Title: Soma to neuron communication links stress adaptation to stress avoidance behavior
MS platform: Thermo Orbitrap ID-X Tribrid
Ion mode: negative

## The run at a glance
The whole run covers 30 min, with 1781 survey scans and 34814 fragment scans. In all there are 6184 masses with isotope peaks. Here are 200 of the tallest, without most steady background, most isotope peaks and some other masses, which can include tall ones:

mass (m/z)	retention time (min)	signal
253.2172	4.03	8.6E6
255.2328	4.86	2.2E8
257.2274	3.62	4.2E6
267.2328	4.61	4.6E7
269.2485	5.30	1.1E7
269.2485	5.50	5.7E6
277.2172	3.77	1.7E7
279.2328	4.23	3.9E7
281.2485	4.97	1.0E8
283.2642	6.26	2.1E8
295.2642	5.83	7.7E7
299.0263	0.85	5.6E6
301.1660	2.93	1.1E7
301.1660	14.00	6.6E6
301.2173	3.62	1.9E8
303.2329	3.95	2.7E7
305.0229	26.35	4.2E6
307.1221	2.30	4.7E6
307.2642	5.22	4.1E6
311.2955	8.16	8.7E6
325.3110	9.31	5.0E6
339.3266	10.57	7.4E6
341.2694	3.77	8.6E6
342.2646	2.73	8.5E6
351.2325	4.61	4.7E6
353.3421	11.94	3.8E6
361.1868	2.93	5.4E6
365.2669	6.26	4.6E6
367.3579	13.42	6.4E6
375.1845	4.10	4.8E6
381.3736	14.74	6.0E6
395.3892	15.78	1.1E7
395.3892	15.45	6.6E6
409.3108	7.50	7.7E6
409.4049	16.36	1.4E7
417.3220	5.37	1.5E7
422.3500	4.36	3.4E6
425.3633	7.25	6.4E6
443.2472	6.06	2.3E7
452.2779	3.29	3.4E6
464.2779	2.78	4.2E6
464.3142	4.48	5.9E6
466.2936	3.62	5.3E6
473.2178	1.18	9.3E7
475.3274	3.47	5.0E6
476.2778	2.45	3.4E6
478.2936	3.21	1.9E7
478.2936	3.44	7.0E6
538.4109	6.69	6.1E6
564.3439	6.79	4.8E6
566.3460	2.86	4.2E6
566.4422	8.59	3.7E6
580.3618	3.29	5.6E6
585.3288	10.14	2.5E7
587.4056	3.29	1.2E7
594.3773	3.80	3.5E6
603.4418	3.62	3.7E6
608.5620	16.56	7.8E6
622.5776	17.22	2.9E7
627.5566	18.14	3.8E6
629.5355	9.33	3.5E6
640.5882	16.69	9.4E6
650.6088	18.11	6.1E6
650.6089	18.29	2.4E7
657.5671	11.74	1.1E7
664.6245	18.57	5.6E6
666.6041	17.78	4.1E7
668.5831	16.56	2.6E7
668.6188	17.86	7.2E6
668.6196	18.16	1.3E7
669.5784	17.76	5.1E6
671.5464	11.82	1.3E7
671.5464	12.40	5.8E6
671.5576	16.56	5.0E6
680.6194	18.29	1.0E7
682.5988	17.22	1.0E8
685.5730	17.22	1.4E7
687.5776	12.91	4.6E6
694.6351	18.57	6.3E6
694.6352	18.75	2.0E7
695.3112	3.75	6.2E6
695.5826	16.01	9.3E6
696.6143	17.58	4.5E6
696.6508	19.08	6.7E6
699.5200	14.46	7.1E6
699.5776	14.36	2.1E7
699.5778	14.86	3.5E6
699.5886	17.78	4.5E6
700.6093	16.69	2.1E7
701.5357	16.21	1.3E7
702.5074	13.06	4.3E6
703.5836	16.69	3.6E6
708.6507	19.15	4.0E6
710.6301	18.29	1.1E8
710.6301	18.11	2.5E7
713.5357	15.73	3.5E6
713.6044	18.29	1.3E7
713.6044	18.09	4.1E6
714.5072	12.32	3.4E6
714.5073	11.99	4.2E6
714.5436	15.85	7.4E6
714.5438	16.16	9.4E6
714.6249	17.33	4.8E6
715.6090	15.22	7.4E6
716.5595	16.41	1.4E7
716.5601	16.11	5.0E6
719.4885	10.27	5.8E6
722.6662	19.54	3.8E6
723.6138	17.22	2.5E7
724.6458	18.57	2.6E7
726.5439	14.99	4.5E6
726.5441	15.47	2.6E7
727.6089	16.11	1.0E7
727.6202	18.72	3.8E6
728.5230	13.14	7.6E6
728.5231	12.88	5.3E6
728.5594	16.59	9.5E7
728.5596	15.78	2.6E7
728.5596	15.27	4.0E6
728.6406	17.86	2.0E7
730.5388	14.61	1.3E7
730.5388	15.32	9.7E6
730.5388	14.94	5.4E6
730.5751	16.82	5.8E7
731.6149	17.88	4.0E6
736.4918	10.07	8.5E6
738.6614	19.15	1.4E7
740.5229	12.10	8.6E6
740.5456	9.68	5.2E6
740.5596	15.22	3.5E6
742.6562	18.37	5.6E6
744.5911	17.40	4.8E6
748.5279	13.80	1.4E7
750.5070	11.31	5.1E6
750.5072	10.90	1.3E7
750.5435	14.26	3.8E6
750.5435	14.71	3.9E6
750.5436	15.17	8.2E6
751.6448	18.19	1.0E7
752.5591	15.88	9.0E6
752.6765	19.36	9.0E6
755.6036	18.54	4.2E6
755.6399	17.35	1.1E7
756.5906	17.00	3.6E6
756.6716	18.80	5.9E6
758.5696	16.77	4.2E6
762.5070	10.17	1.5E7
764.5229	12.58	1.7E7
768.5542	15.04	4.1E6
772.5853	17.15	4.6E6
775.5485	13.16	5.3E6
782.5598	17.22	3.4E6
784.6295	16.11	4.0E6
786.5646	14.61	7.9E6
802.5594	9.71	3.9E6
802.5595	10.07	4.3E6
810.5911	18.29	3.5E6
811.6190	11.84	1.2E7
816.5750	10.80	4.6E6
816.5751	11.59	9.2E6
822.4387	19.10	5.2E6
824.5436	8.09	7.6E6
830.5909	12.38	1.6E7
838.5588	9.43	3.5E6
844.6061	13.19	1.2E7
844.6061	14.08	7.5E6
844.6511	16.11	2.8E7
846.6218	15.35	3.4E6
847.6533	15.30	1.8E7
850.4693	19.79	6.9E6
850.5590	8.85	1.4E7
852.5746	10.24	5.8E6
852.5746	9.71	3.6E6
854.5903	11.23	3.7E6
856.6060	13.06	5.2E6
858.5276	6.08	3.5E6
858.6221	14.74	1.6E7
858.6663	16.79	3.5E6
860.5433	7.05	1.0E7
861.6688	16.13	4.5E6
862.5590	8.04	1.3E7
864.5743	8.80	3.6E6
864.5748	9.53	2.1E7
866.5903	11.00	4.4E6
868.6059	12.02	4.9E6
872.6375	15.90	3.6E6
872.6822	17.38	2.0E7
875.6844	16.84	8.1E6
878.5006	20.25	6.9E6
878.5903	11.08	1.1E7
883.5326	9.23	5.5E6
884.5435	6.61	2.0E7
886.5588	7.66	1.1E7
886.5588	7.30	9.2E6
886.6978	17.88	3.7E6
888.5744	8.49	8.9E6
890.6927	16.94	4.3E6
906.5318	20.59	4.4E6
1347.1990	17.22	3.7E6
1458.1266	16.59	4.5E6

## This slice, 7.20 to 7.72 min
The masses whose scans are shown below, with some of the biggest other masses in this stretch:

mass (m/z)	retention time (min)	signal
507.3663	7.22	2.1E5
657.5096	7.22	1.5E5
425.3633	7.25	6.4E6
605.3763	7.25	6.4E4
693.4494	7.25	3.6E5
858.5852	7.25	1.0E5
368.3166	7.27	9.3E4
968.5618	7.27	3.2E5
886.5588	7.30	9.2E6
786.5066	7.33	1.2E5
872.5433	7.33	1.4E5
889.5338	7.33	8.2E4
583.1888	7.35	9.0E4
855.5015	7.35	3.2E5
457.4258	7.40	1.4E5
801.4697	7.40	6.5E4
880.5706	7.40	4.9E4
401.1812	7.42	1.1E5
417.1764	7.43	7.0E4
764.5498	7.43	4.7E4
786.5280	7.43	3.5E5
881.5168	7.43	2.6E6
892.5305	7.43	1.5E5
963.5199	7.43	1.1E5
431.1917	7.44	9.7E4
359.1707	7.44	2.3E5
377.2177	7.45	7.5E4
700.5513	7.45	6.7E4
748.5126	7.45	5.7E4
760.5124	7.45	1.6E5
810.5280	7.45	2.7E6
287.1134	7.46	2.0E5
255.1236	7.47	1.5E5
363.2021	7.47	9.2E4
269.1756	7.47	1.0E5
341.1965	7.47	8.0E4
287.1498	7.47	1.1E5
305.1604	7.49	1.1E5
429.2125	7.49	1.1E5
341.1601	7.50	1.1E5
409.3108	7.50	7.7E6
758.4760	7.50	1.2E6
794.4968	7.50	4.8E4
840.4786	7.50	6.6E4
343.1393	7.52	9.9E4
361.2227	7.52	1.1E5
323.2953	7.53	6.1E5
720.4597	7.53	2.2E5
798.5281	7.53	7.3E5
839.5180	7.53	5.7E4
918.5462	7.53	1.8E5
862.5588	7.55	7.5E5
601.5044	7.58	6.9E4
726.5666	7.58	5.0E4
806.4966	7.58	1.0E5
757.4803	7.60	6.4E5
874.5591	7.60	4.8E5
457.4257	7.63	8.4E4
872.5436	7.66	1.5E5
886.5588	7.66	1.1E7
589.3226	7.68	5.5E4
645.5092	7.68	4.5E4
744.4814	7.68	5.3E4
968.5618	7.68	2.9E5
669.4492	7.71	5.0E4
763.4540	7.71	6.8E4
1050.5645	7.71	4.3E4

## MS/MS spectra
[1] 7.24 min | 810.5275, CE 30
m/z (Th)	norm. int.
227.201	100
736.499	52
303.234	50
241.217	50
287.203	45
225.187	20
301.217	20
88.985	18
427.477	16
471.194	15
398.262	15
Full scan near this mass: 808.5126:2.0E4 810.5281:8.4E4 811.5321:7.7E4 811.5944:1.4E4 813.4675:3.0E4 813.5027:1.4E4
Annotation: Ion C44H77NO10P-, likely [M+CH3COO]- of C42H74NO8P; structure open. Estimated probability 0.93. Likely class: Glycerophospholipids.
Peak assignments:
- 303.234: C20H31O2-
- 301.217: C20H29O2-
- 241.217: C15H29O2-
- 227.201: C14H27O2-

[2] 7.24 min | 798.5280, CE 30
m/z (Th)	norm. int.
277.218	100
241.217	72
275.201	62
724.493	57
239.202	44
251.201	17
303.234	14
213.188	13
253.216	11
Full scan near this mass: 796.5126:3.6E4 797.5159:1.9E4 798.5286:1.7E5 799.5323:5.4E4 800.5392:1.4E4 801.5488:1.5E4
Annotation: Fragments are those of a phosphatidylcholine. Mass fits PC 33:4, C41H74NO8P, as [M+CH3COO]-.
Peak assignments:
- 724.493: C40H71NO8P- (C3H6O2 lost)
- 303.234: C20H31O2-
- 277.218: C18H29O2-
- 275.201: C18H27O2-
- 251.201: C16H27O2-
- 241.217: C15H29O2-
- 239.202: C15H27O2-

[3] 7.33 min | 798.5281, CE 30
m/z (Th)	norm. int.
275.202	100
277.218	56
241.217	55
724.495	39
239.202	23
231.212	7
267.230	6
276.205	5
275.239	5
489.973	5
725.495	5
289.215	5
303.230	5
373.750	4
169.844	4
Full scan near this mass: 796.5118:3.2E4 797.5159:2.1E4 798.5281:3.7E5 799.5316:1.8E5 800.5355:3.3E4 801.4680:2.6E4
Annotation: Lipid: PC 33:4 (C41H74NO8P, [M+CH3COO]-). Only the total of carbons and double bonds is known.
Peak assignments:
- 277.218: C18H29O2-
- 275.202: C18H27O2-
- 241.217: C15H29O2-
- 239.202: C15H27O2-
- 231.212: C17H27-

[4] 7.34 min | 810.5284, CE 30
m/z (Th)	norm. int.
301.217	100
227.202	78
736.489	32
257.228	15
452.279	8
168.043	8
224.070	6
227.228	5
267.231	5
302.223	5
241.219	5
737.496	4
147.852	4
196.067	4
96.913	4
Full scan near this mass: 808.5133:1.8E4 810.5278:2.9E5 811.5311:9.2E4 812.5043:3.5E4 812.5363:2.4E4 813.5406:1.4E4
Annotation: [M+CH3COO]- of PC 14:0_20:5, C42H74NO8P (rule-based lipid annotation). Chain lengths come from the fragments; sn-positions and double-bond positions are open.
Peak assignments:
- 452.279: C21H43NO7P-
- 301.217: C20H29O2-
- 257.228: C19H29-
- 227.202: C14H27O2-
- 224.070: C7H15NO5P-
- 168.043: C4H11NO4P-

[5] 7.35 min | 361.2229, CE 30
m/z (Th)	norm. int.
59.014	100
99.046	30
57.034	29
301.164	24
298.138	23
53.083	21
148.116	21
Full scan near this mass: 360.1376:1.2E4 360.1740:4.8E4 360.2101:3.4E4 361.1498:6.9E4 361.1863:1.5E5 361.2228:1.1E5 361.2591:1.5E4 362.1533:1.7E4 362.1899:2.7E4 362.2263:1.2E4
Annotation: The ion is C18H33O7-. Estimated probability 0.99.
Peak assignments:
- 99.046: C5H7O2-
- 59.014: C2H3O2-
- 57.034: C3H5O-

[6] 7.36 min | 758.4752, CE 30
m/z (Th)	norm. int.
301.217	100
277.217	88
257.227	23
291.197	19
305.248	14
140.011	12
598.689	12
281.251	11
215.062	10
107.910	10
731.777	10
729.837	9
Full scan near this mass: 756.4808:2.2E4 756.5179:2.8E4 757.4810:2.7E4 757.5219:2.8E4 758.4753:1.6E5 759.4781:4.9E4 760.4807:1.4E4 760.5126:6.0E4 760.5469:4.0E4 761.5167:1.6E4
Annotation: Lipid: PE 18:3_20:5 (C43H70NO8P, [M-H]-). Double-bond positions are not determined.
Peak assignments:
- 305.248: C20H33O2-
- 301.217: C20H29O2-
- 291.197: C18H27O3-
- 277.217: C18H29O2-
- 257.227: C19H29-
- 140.011: C2H7NO4P-

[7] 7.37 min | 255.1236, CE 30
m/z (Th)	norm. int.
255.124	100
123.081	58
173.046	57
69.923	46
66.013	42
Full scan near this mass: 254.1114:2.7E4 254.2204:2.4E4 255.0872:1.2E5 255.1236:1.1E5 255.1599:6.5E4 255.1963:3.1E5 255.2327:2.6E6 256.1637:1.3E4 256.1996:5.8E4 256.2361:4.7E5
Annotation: The ion is C13H19O5-. Estimated probability 0.93.
Peak assignments:
- 255.124: C13H19O5- (precursor)
- 173.046: C7H9O5- (C6H10 lost)
- 123.081: C8H11O- (C5H8O4 lost)

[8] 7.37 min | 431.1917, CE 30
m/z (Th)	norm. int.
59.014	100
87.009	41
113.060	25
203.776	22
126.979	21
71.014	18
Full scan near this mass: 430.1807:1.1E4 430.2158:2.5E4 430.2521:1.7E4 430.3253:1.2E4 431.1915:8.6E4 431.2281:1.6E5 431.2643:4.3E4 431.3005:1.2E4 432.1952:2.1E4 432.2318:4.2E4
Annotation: The ion is C20H31O10-. Estimated probability 0.95.
Peak assignments:
- 113.060: C6H9O2-
- 87.009: C3H3O3-
- 71.014: C3H3O2-
- 59.014: C2H3O2-

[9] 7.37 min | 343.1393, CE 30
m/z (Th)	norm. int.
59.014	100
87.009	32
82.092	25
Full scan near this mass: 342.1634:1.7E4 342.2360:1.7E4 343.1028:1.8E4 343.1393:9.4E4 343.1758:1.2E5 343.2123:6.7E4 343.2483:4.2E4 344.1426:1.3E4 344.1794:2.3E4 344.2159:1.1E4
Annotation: The ion is C16H23O8-. Estimated probability 0.95.
Peak assignments:
- 87.009: C3H3O3-
- 59.014: C2H3O2-

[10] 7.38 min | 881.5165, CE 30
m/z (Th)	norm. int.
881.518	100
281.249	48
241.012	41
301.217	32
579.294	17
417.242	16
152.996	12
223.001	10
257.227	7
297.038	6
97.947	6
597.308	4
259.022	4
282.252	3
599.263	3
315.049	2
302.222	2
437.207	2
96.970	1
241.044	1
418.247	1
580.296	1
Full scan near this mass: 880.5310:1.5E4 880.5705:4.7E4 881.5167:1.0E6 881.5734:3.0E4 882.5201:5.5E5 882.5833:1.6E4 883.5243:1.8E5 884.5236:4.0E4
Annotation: The fragments point to phosphatidylinositol: PI 18:1_20:5, C47H79O13P, [M-H]-. Chain lengths come from the fragments; sn-positions and double-bond positions are open.
Peak assignments:
- 881.518: C47H78O13P- (precursor)
- 599.263: C29H44O11P-
- 579.294: C27H48O11P-
- 417.242: C21H38O6P-
- 315.049: C9H16O10P-
- 301.217: C20H29O2-
- 297.038: C9H14O9P-
- 281.249: C18H33O2-
- 259.022: C6H12O9P-
- 257.227: C19H29-
- 241.012: C6H10O8P-
- 223.001: C6H8O7P-
- 152.996: C3H6O5P-

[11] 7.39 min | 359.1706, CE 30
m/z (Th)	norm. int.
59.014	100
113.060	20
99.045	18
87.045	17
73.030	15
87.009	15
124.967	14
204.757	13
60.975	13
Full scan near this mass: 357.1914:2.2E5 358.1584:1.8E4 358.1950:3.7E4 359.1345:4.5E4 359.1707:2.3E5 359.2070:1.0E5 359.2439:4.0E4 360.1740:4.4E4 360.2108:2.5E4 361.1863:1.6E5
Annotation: The ion is C17H27O8-. Estimated probability 0.99.
Peak assignments:
- 113.060: C6H9O2-
- 99.045: C5H7O2-
- 87.045: C4H7O2-
- 87.009: C3H3O3-
- 73.030: C3H5O2-
- 59.014: C2H3O2-

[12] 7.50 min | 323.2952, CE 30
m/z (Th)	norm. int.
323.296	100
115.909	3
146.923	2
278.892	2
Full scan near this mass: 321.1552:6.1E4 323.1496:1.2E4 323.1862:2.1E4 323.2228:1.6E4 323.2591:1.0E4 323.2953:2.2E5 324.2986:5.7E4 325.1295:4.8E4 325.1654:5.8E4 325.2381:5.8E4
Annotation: Ion formula probably C21H39O2-. This scan alone may not settle the call.

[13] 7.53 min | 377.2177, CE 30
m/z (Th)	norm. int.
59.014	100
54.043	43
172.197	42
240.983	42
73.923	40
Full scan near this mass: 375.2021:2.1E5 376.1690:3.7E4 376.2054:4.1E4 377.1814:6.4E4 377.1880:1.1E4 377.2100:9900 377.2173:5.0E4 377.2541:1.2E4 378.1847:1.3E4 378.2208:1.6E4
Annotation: Ion formula probably C18H33O8-. Some main peaks are unassigned, so the spectrum may be mixed. The spectrum may be mixed.

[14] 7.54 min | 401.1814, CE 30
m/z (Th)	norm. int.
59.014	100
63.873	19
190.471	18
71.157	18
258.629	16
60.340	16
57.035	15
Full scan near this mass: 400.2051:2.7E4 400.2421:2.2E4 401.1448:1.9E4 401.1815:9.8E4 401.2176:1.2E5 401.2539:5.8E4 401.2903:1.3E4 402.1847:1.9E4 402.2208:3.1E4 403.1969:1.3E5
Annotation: The ion is C19H29O9-. Estimated probability 0.96. The spectrum may be mixed.
Peak assignments:
- 59.014: C2H3O2-
- 57.035: C3H5O-

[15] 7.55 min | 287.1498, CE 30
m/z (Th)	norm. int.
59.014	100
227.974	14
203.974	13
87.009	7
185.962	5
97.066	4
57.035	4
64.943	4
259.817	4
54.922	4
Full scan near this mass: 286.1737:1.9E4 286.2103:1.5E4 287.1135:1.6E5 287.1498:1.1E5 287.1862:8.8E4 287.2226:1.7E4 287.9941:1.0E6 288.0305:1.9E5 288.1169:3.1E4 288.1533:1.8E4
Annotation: Ion formula probably C14H23O6-. Estimated probability 0.57. The spectrum may be mixed.
Peak assignments:
- 97.066: C6H9O- (C8H14O5 lost)
- 87.009: C3H3O3-
- 59.014: C2H3O2-
- 57.035: C3H5O-

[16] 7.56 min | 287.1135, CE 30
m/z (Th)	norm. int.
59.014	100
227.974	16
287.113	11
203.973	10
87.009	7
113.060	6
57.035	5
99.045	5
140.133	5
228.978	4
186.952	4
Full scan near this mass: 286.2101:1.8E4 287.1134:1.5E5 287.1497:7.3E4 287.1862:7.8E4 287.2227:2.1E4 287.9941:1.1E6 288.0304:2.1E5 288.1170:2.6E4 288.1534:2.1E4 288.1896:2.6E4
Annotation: Ion formula probably C13H19O7-. Estimated probability 0.56. The spectrum may be mixed.
Peak assignments:
- 287.113: C13H19O7- (precursor)
- 113.060: C6H9O2- (C7H10O5 lost)
- 99.045: C5H7O2- (C8H12O5 lost)
- 87.009: C3H3O3-
- 59.014: C2H3O2-
- 57.035: C3H5O-

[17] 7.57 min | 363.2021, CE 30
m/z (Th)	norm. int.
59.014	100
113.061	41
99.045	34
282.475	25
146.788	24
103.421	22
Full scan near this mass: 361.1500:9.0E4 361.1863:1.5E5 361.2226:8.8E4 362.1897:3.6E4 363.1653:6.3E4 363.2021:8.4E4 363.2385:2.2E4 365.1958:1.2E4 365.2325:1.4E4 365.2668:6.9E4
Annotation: Ion formula probably C17H31O8-. Estimated probability 0.58. The spectrum may be mixed.
Peak assignments:
- 113.061: C6H9O2-
- 99.045: C5H7O2-
- 59.014: C2H3O2-

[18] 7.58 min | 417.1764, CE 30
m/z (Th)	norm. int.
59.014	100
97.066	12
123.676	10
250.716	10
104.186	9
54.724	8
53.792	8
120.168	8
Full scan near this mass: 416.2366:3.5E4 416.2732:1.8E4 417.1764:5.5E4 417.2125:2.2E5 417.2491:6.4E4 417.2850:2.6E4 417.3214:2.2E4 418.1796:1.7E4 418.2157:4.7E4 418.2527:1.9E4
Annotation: Ion formula probably C19H29O10-. Estimated probability 0.90. The spectrum may be mixed.
Peak assignments:
- 97.066: C6H9O-
- 59.014: C2H3O2-

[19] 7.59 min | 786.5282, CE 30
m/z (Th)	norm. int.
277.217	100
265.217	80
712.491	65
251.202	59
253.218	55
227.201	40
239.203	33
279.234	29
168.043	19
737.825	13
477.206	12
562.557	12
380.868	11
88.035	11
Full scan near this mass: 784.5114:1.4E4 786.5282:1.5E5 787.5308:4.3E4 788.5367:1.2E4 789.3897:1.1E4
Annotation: Lipid: PC 32:3 (C40H74NO8P, [M+CH3COO]-).
Peak assignments:
- 712.491: C39H71NO8P- (C3H6O2 lost)
- 562.557: C37H72NO2-
- 279.234: C18H31O2-
- 277.217: C18H29O2-
- 265.217: C17H29O2-
- 251.202: C16H27O2-
- 227.201: C14H27O2-
- 168.043: C4H11NO4P-

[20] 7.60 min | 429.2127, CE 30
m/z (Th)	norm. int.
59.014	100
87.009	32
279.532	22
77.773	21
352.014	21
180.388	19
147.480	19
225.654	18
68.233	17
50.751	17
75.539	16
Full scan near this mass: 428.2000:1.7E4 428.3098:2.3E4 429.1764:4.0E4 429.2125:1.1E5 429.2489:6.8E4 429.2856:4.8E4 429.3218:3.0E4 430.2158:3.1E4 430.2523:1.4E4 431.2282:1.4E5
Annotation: Ion formula probably C21H33O9-. This scan alone may not settle the call. Some main peaks are unassigned, so the spectrum may be mixed. The spectrum may be mixed.

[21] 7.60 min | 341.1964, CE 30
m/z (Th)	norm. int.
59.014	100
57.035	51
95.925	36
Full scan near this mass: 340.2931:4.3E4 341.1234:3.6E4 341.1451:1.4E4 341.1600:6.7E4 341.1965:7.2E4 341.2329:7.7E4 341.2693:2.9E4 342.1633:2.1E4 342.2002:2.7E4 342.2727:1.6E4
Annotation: The ion is C18H29O6-. Estimated probability 0.93.
Peak assignments:
- 59.014: C2H3O2-
- 57.035: C3H5O-

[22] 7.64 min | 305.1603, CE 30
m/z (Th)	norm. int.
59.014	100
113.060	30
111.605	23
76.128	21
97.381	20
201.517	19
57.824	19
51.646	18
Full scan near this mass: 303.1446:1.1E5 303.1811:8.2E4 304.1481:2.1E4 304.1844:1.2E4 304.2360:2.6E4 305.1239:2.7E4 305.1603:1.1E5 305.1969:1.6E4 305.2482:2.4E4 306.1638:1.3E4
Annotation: The ion is C14H25O7-. This scan alone may not settle the call. Estimated probability 0.95.
Peak assignments:
- 113.060: C6H9O2- (C8H16O5 lost)
- 59.014: C2H3O2-

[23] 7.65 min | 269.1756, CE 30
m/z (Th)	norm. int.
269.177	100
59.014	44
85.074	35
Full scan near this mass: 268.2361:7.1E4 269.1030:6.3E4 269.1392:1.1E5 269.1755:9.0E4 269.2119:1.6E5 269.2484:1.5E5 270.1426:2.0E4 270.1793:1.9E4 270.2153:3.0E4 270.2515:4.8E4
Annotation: The ion is C15H25O4-. This scan alone may not settle the call. Estimated probability 0.95. The spectrum may be mixed.
Peak assignments:
- 269.177: C15H25O4- (precursor)
- 59.014: C2H3O2-

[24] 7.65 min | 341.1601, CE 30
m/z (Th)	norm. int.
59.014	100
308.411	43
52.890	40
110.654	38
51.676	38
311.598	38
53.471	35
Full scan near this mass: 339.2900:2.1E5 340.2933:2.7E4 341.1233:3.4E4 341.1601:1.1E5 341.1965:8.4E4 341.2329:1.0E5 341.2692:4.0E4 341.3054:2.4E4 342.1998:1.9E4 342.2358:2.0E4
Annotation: The ion is C17H25O7-. This scan alone may not settle the call. The spectrum may be mixed.

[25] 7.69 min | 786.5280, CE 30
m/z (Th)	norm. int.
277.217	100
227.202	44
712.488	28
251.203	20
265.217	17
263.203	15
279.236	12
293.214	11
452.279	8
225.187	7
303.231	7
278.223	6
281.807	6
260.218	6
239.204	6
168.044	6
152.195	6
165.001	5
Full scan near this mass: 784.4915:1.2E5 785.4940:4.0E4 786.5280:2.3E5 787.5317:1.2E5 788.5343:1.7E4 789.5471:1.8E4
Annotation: Ion C42H77NO10P-, likely [M+CH3COO]- of C40H74NO8P; structure open. Estimated probability 0.94. Likely class: Glycerophospholipids.
Peak assignments:
- 452.279: C21H43NO7P-
- 277.217: C18H29O2-
- 265.217: C17H29O2-
- 227.202: C14H27O2-
- 225.187: C14H25O2-

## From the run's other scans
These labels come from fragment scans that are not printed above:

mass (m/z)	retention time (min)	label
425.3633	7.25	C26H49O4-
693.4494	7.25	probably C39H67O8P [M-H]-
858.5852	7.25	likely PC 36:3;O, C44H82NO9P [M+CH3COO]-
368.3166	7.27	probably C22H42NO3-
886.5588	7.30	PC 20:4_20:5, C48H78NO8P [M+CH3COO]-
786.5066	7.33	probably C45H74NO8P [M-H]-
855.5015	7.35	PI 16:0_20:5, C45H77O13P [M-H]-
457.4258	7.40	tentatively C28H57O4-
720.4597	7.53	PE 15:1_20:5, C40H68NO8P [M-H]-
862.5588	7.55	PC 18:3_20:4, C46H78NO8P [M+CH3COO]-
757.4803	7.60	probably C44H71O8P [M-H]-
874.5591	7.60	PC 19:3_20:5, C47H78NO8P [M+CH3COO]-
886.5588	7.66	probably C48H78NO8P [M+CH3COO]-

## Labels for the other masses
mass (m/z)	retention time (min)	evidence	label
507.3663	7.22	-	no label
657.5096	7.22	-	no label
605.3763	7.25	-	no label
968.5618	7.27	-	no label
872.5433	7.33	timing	probably [M+HCOO]- of the molecule that gives 886.5588 (PC 20:4_20:5)
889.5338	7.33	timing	probably [M+NO3]- of the molecule that gives 886.5588 (PC 20:4_20:5)
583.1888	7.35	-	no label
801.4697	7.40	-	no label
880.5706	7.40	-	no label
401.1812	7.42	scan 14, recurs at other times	C19H29O9- (the spectrum may be mixed) (perhaps background, or a peak's tail)
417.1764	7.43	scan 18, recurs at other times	tentatively C19H29O10- (the spectrum may be mixed) (perhaps background, or a peak's tail)
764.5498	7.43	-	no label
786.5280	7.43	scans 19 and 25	PC 32:3, C40H74NO8P [M+CH3COO]-
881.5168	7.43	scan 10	PI 18:1_20:5, C47H79O13P [M-H]-
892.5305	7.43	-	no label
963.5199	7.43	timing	probably [M-H+CH3COONa]- of the molecule that gives 881.5168 (PI 18:1_20:5)
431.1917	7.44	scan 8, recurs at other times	C20H31O10- (perhaps background, or a peak's tail)
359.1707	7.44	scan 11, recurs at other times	C17H27O8- (perhaps background, or a peak's tail)
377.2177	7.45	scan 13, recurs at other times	tentatively C18H33O8- (the spectrum may be mixed) (perhaps background, or a peak's tail)
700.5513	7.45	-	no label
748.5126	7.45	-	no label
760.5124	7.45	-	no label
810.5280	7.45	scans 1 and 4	PC 14:0_20:5, C42H74NO8P [M+CH3COO]-
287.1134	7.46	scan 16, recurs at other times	tentatively C13H19O7- (the spectrum may be mixed) (perhaps background, or a peak's tail)
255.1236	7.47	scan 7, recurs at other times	C13H19O5- (perhaps background, or a peak's tail)
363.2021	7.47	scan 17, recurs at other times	tentatively C17H31O8- (the spectrum may be mixed) (perhaps background, or a peak's tail)
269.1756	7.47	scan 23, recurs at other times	probably C15H25O4- (the spectrum may be mixed) (perhaps background, or a peak's tail)
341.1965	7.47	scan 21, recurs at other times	C18H29O6- (perhaps background, or a peak's tail)
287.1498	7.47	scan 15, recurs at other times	tentatively C14H23O6- (the spectrum may be mixed) (perhaps background, or a peak's tail)
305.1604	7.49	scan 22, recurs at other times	probably C14H25O7- (perhaps background, or a peak's tail)
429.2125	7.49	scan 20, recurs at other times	tentatively C21H33O9- (the spectrum may be mixed) (perhaps background, or a peak's tail)
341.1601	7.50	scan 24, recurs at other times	probably C17H25O7- (the spectrum may be mixed) (perhaps background, or a peak's tail)
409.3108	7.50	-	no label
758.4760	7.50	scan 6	PE 18:3_20:5, C43H70NO8P [M-H]-
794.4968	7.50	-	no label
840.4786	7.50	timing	probably [M-H+CH3COONa]- of the molecule that gives 758.4760 (PE 18:3_20:5)
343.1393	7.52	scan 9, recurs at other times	C16H23O8- (perhaps background, or a peak's tail)
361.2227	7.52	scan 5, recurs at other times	C18H33O7- (perhaps background, or a peak's tail)
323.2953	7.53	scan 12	tentatively C21H39O2-
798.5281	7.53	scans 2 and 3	PC 33:4, C41H74NO8P [M+CH3COO]-
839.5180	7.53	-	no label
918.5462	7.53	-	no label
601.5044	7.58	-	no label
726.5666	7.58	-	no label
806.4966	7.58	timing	probably [M-H+HCOONa]- of the molecule that gives 798.5281 (PC 33:4)
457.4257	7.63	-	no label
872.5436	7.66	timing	probably [M+HCOO]- of the molecule that gives 886.5588 (C48H78NO8P)
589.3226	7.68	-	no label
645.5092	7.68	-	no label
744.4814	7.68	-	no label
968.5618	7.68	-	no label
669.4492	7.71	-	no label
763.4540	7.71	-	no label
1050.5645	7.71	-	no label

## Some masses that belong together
- At 7.30 min, 3 masses probably come from one molecule, PC 20:4_20:5 (C48H78NO8P): 886.5588 [M+CH3COO]-, 872.5433 [M+HCOO]- and 889.5338 [M+NO3]-.
- At 7.43 min, 2 masses probably come from one molecule, PI 18:1_20:5 (C47H79O13P): 881.5168 [M-H]- and 963.5199 [M-H+CH3COONa]-.
- At 7.50 min, 2 masses probably come from one molecule, PE 18:3_20:5 (C43H70NO8P): 758.4760 [M-H]- and 840.4786 [M-H+CH3COONa]-.
- At 7.53 min, 2 masses probably come from one molecule, PC 33:4 (C41H74NO8P): 798.5281 [M+CH3COO]- and 806.4966 [M-H+HCOONa]-.
- At 7.66 min, 2 masses probably come from one molecule, C48H78NO8P: 886.5588 [M+CH3COO]- and 872.5436 [M+HCOO]-.